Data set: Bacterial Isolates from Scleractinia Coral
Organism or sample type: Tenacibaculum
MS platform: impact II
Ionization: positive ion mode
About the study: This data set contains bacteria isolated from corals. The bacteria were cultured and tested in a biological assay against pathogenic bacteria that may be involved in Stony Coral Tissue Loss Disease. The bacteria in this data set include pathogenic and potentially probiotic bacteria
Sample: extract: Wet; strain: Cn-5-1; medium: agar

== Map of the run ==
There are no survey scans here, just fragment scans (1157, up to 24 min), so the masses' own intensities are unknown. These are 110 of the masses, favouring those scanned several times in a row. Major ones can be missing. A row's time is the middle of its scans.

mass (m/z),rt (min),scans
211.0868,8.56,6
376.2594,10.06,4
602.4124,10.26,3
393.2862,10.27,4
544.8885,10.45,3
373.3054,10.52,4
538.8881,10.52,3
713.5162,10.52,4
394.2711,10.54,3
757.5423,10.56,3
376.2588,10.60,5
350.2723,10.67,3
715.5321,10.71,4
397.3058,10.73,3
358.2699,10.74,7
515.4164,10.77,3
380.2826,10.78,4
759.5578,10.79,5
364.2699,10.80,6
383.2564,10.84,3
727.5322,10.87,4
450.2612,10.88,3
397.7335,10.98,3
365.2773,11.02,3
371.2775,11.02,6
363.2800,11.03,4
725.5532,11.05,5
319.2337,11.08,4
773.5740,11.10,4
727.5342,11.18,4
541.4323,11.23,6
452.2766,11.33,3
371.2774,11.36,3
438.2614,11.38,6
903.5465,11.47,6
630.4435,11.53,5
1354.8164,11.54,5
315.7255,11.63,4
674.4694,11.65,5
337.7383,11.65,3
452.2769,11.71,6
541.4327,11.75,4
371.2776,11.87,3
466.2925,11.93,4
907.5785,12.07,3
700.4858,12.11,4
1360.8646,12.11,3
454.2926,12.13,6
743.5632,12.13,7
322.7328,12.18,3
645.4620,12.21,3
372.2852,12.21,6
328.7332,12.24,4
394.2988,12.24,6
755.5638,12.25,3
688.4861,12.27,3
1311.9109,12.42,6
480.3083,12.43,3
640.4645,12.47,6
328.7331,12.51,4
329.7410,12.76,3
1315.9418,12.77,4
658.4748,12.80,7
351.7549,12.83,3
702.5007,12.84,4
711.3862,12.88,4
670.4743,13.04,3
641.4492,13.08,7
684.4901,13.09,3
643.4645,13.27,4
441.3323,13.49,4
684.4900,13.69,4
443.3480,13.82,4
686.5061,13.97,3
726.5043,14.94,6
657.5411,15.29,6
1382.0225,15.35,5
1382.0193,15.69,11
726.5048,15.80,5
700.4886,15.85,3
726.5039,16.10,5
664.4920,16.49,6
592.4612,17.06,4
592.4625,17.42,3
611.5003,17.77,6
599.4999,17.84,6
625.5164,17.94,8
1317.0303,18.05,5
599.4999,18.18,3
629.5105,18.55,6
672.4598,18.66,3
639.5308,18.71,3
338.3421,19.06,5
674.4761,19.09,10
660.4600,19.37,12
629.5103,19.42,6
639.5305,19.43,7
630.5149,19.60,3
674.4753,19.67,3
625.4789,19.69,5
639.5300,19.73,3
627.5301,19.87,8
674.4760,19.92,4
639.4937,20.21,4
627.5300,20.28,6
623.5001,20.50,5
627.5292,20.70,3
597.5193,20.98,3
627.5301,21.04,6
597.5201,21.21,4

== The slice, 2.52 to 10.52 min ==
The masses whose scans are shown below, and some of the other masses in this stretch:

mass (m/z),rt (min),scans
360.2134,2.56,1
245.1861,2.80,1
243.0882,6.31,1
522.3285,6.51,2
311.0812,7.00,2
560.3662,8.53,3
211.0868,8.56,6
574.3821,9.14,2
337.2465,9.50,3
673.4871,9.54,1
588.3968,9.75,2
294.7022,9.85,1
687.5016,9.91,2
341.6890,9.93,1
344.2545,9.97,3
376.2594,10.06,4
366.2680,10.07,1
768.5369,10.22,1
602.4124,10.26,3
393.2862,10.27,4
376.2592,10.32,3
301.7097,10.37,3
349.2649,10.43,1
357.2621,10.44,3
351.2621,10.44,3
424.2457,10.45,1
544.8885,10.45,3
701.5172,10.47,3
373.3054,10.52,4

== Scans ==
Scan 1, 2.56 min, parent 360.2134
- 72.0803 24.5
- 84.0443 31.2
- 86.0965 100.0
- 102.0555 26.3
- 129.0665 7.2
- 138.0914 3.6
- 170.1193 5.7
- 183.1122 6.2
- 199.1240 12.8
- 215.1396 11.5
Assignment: Peaks explained: 102.0555 C4H8NO2+, 86.0965 C5H12N+, 84.0443 C4H6NO+. [M+H]+ of C16H29N3O6; a weak lead is Glu-Val-Leu, CC(C)CC(NC(=O)C(NC(=O)C(N)CCC(=O)O)C(C)C)C(=O)O or something close to it. Likely class: Polypeptides.

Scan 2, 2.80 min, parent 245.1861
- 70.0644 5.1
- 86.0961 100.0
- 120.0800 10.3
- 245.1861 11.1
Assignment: Fragments: 120.0800 C8H10N+, 86.0961 C5H12N+, 70.0644 C4H8N+. [M+H]+ of C12H24N2O3; a weak lead is H-Leu-Ile-OH, CCC(C)C(NC(=O)C(N)CC(C)C)C(=O)O or something close to it.

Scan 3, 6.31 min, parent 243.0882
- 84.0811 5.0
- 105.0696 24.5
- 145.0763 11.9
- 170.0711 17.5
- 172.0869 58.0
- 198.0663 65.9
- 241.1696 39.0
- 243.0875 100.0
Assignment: Losses from the precursor: CH3NO to 198.0663. Fragments: 198.0663 C11H8N3O+, 172.0869 C10H10N3+, 170.0711 C10H8N3+, 145.0763 C9H9N2+, 105.0696 C8H9+. Likely lumichrome, Cc1cc2nc3[nH]c(=O)[nH]c(=O)c3nc2cc1C (C12H10N4O2, [M+H]+). Likely class: Pteridines and derivatives.
Candidates for C12H10N4O2 [M+H]+, with the chance of each:
- lumichrome, Cc1cc2nc3[nH]c(=O)[nH]c(=O)c3nc2cc1C: 0.89
- something else: 0.11

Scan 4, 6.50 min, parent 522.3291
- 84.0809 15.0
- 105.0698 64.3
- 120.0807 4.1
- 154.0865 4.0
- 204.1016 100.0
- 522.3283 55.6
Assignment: By mass alone: 105.0698 C8H9+, 84.0809 C5H10N+. Ranked ion formulas (unconfirmed): C25H48NO10+ 0.27.

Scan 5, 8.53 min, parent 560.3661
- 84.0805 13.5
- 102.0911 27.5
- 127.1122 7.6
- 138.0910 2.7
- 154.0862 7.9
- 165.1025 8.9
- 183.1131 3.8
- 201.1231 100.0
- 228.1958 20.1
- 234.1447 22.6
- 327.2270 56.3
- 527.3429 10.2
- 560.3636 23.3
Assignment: Assigned product ions: 327.2270 C17H31N2O4+, 234.1447 C9H20N3O4+, 228.1958 C13H26NO2+, 154.0862 C8H12NO2+, 102.0911 C5H12NO+, 84.0805 C5H10N+. Ion C26H50N5O8+, likely [M+H]+ of C26H49N5O8; structure open.
Candidates for C26H49N5O8 [M+H]+, with the chance of each:
- CCCCCCCC(=O)N(O)CCCCCNC(=O)CCC(=O)N(O)CCCCCNC(=O)CCC(=O)NO (in silico): 0.09
- CC(C)CCCCC(=O)N(O)CCCCCNC(=O)CCC(=O)N(O)CCCCCNC(=O)CCC(=O)NO (in silico): 0.08
- something else: 0.83

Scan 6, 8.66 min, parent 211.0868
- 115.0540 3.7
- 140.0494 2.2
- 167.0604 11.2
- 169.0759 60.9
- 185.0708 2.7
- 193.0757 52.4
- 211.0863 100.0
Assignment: Fragments: 193.0757 C13H9N2+, 169.0759 C11H9N2+, 167.0604 C11H7N2+, 115.0540 C9H7+. 1-acetyl beta carboline, CC(=O)c1nccc2c1[nH]c1ccccc12; C13H10N2O, [M+H]+. No standard was run.
Candidates for C13H10N2O [M+H]+, with the chance of each:
- 1-acetyl beta carboline, CC(=O)c1nccc2c1[nH]c1ccccc12: 0.92
- something else: 0.08

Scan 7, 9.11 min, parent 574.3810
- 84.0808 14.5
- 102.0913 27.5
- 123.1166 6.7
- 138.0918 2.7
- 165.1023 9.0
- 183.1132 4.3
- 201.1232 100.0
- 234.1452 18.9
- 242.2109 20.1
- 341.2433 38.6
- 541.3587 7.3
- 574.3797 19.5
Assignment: Assigned product ions: 341.2433 C18H33N2O4+, 242.2109 C14H28NO2+, 234.1452 C9H20N3O4+, 102.0913 C5H12NO+. Ion C27H52N5O8+, likely [M+H]+ of C27H51N5O8; structure open. Likely class: Fatty Acyls.
Candidates for C27H51N5O8 [M+H]+, with the chance of each:
- CCC(C)CCCCC(=O)N(O)CCCCCNC(=O)CCC(=O)N(O)CCCCCNC(=O)CCC(=O)NO (in silico): 0.09
- CC(C)CCCCCC(=O)N(O)CCCCCNC(=O)CCC(=O)N(O)CCCCCNC(=O)CCC(=O)NO (in silico): 0.06
- something else: 0.85

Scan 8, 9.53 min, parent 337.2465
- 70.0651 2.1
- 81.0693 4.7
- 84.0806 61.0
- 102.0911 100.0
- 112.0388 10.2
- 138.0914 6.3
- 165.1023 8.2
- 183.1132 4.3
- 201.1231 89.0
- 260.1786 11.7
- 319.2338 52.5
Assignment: Ranked ion formulas (unconfirmed): C19H33N2O3+ 0.65. The first would be C19H32N2O3 as [M+H]+. If C19H33N2O3+: peaks explained: 138.0914 C8H12NO+, 112.0388 C5H6NO2+, 102.0911 C5H12NO+, 84.0806 C5H10N+.

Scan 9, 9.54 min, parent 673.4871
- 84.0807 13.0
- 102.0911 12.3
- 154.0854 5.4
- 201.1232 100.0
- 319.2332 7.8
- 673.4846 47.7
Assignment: Ion formula probably C33H65N6O8+. Likely class: Fatty Acyls. A better scan would help confirm this.

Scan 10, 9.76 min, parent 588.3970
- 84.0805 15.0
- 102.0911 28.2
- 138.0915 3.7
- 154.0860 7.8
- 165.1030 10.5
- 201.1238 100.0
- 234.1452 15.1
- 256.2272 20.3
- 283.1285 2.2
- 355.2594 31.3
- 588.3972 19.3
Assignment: Assigned product ions: 355.2594 C19H35N2O4+, 256.2272 C15H30NO2+, 234.1452 C9H20N3O4+, 154.0860 C8H12NO2+, 102.0911 C5H12NO+, 84.0805 C5H10N+. Ion C28H54N5O8+, likely [M+H]+ of C28H53N5O8; structure open. Likely class: Fatty Acyls.
Candidates for C28H53N5O8 [M+H]+, with the chance of each:
- CCCCCCCCCC(=O)N(O)CCCCCNC(=O)CCC(=O)N(O)CCCCCNC(=O)CCC(=O)NO (in silico): 0.13
- CC(=O)N(O)CCCCCNC(=O)CCC(=O)N(O)CCCCCNC(=O)CCC(=O)N(O)CCCCCC(C)C: 0.05
- CC(C)CCCCCCC(=O)N(O)CCCCCNC(=O)CCC(=O)N(O)CCCCCNC(=O)CCC(=O)NO (in silico): 0.04
- something else: 0.78

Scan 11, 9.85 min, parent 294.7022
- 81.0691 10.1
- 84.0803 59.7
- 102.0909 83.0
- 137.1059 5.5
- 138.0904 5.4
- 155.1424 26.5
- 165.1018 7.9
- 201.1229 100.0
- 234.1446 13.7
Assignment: By mass alone: 84.0803 C5H10N+, 81.0691 C6H9+.

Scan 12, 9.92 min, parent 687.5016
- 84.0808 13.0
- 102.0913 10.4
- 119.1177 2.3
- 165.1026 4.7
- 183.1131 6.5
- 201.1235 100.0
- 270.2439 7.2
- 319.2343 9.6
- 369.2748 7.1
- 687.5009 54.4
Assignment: Peaks explained: 319.2343 C14H31N4O4+, 270.2439 C16H32NO2+, 183.1131 C9H15N2O2+, 102.0913 C5H12NO+, 84.0808 C5H10N+. Ion C34H67N6O8+, likely [M+H]+ of C34H66N6O8; structure open.
Candidates for C34H66N6O8 [M+H]+, with the chance of each:
- CC(C)CCCCCCCC(=O)N(O)CCCCCNC(=O)CCC(=O)N(O)CCCCCNC(=O)CCC(=O)N(O)CCCCCN (in silico): 0.14
- CCCCCCCCCCC(=O)N(O)CCCCCNC(=O)CCC(=O)N(O)CCCCCNC(=O)CCC(=O)N(O)CCCCCN (in silico): 0.08
- something else: 0.78

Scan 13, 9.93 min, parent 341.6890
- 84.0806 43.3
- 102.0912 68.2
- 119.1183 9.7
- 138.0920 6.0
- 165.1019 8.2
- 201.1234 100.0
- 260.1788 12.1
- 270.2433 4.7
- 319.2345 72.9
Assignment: By mass alone: 138.0920 C8H12NO+, 119.1183 C5H15N2O+, 84.0806 C5H10N+.

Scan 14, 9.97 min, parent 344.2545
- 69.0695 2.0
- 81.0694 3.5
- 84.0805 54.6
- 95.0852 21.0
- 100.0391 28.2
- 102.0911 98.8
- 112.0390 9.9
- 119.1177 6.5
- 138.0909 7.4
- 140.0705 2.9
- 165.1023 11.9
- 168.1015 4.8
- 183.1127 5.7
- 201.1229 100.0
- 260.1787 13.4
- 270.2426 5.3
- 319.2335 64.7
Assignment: Ion C17H34N3O4+, likely [M+H]+ of C17H33N3O4; structure open.

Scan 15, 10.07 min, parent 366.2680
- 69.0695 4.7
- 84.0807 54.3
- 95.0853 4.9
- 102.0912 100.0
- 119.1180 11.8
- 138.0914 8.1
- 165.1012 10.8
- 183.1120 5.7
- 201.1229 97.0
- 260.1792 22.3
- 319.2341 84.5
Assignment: By mass alone: 119.1180 C5H15N2O+, 84.0807 C5H10N+.

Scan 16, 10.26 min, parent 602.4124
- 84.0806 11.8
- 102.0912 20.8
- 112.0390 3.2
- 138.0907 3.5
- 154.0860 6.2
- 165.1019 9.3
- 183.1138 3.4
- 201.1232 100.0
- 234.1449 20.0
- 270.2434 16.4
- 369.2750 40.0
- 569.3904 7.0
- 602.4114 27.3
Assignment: By mass alone: 84.0806 C5H10N+.

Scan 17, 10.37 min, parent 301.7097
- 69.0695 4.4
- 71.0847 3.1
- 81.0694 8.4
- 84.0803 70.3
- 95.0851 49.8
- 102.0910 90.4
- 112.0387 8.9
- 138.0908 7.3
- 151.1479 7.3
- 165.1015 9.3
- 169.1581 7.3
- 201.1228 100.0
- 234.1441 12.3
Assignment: By mass alone: 95.0851 C7H11+, 84.0803 C5H10N+, 81.0694 C6H9+.

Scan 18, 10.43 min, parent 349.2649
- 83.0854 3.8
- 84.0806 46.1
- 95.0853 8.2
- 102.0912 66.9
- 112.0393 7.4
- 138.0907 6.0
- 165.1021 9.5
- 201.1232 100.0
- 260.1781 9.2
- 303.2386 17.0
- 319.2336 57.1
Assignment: By mass alone: 112.0393 C5H6NO2+, 95.0853 C7H11+, 84.0806 C5H10N+.

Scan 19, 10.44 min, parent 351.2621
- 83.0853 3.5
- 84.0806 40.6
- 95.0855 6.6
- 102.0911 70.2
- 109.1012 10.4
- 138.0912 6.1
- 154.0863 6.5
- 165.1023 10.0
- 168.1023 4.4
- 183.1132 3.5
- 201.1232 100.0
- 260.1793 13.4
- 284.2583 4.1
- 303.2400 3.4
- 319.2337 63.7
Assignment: By mass alone: 109.1012 C8H13+, 95.0855 C7H11+, 84.0806 C5H10N+.

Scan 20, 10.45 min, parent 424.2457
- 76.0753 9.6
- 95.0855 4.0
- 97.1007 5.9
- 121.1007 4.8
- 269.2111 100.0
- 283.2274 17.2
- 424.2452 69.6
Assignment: Losses from the precursor: C2H8NO4P to 283.2274. Fragment formulas: 283.2274 C17H31O3+, 269.2111 C16H29O3+. Ion formula probably C19H39NO7P+.

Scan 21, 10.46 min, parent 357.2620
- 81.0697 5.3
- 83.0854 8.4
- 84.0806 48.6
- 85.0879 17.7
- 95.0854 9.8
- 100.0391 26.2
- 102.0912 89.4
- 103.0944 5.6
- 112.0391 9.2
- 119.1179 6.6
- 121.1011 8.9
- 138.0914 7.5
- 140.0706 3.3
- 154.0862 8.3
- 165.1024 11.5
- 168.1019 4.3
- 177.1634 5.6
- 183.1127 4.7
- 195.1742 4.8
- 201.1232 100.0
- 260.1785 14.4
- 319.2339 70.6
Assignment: By mass alone: 121.1011 C9H13+, 112.0391 C5H6NO2+, 100.0391 C4H6NO2+, 95.0854 C7H11+, 84.0806 C5H10N+.

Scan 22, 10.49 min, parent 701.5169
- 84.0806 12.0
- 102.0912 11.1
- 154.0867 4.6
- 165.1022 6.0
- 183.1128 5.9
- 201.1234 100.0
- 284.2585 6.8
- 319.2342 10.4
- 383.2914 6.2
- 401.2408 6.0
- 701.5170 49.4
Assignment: Assigned ions: 102.0912 C5H12NO+, 84.0806 C5H10N+. Ion C35H69N6O8+, likely [M+H]+ of C35H68N6O8; structure open. Likely class: Fatty Acyls.
Candidates for C35H68N6O8 [M+H]+, with the chance of each:
- CC(C)CCCCCCCCC(=O)N(O)CCCCCNC(=O)CCC(=O)N(O)CCCCCNC(=O)CCC(=O)N(O)CCCCCN (in silico): 0.12
- CCCCCCCCCCCC(=O)N(O)CCCCCNC(=O)CCC(=O)N(O)CCCCCNC(=O)CCC(=O)N(O)CCCCCN (in silico): 0.07
- something else: 0.81

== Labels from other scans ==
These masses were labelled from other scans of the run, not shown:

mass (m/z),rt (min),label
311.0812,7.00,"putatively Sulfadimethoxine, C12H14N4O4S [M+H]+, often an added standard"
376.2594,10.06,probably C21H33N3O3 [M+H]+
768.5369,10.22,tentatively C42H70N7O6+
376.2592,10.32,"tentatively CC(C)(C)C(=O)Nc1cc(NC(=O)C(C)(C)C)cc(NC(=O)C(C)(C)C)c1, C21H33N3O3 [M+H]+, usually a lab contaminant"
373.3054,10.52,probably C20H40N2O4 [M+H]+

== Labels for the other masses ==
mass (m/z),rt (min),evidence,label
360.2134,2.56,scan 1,"tentatively Glu-Val-Leu or an isomer, C16H29N3O6 [M+H]+"
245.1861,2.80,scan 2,"tentatively H-Leu-Ile-OH or an isomer, C12H24N2O3 [M+H]+"
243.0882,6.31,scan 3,"likely lumichrome, C12H10N4O2 [M+H]+"
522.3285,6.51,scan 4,not assigned
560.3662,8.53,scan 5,probably C26H49N5O8 [M+H]+
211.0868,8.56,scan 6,"1-acetyl beta carboline, C13H10N2O [M+H]+"
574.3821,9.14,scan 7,probably C27H51N5O8 [M+H]+
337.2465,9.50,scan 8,not assigned
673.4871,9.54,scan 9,tentatively C33H65N6O8+
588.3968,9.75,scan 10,probably C28H53N5O8 [M+H]+
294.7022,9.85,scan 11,not assigned
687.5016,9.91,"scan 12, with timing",probably [2M+H]+ of the molecule that gives 344.2545 (C17H33N3O4)
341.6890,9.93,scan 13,not assigned
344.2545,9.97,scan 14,probably C17H33N3O4 [M+H]+
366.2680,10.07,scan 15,not assigned
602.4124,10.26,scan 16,not assigned
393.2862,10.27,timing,"probably [M+NH4]+ of the molecule that gives 376.2592 (C21H33N3O3), usually a lab contaminant"
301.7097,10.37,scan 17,not assigned
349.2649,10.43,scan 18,not assigned
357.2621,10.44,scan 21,not assigned
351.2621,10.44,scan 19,not assigned
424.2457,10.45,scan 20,tentatively C19H39NO7P+
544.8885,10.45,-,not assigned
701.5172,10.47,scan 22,probably C35H68N6O8 [M+H]+

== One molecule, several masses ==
- At 9.97 min, 2 masses probably come from one molecule, C17H33N3O4: 344.2545 [M+H]+ and 687.5016 [2M+H]+.
- At 10.32 min, 2 masses probably come from one molecule, tentatively CC(C)(C)C(=O)Nc1cc(NC(=O)C(C)(C)C)cc(NC(=O)C(C)(C)C)c1 (C21H33N3O3), usually a lab contaminant: 376.2592 [M+H]+ and 393.2862 [M+NH4]+.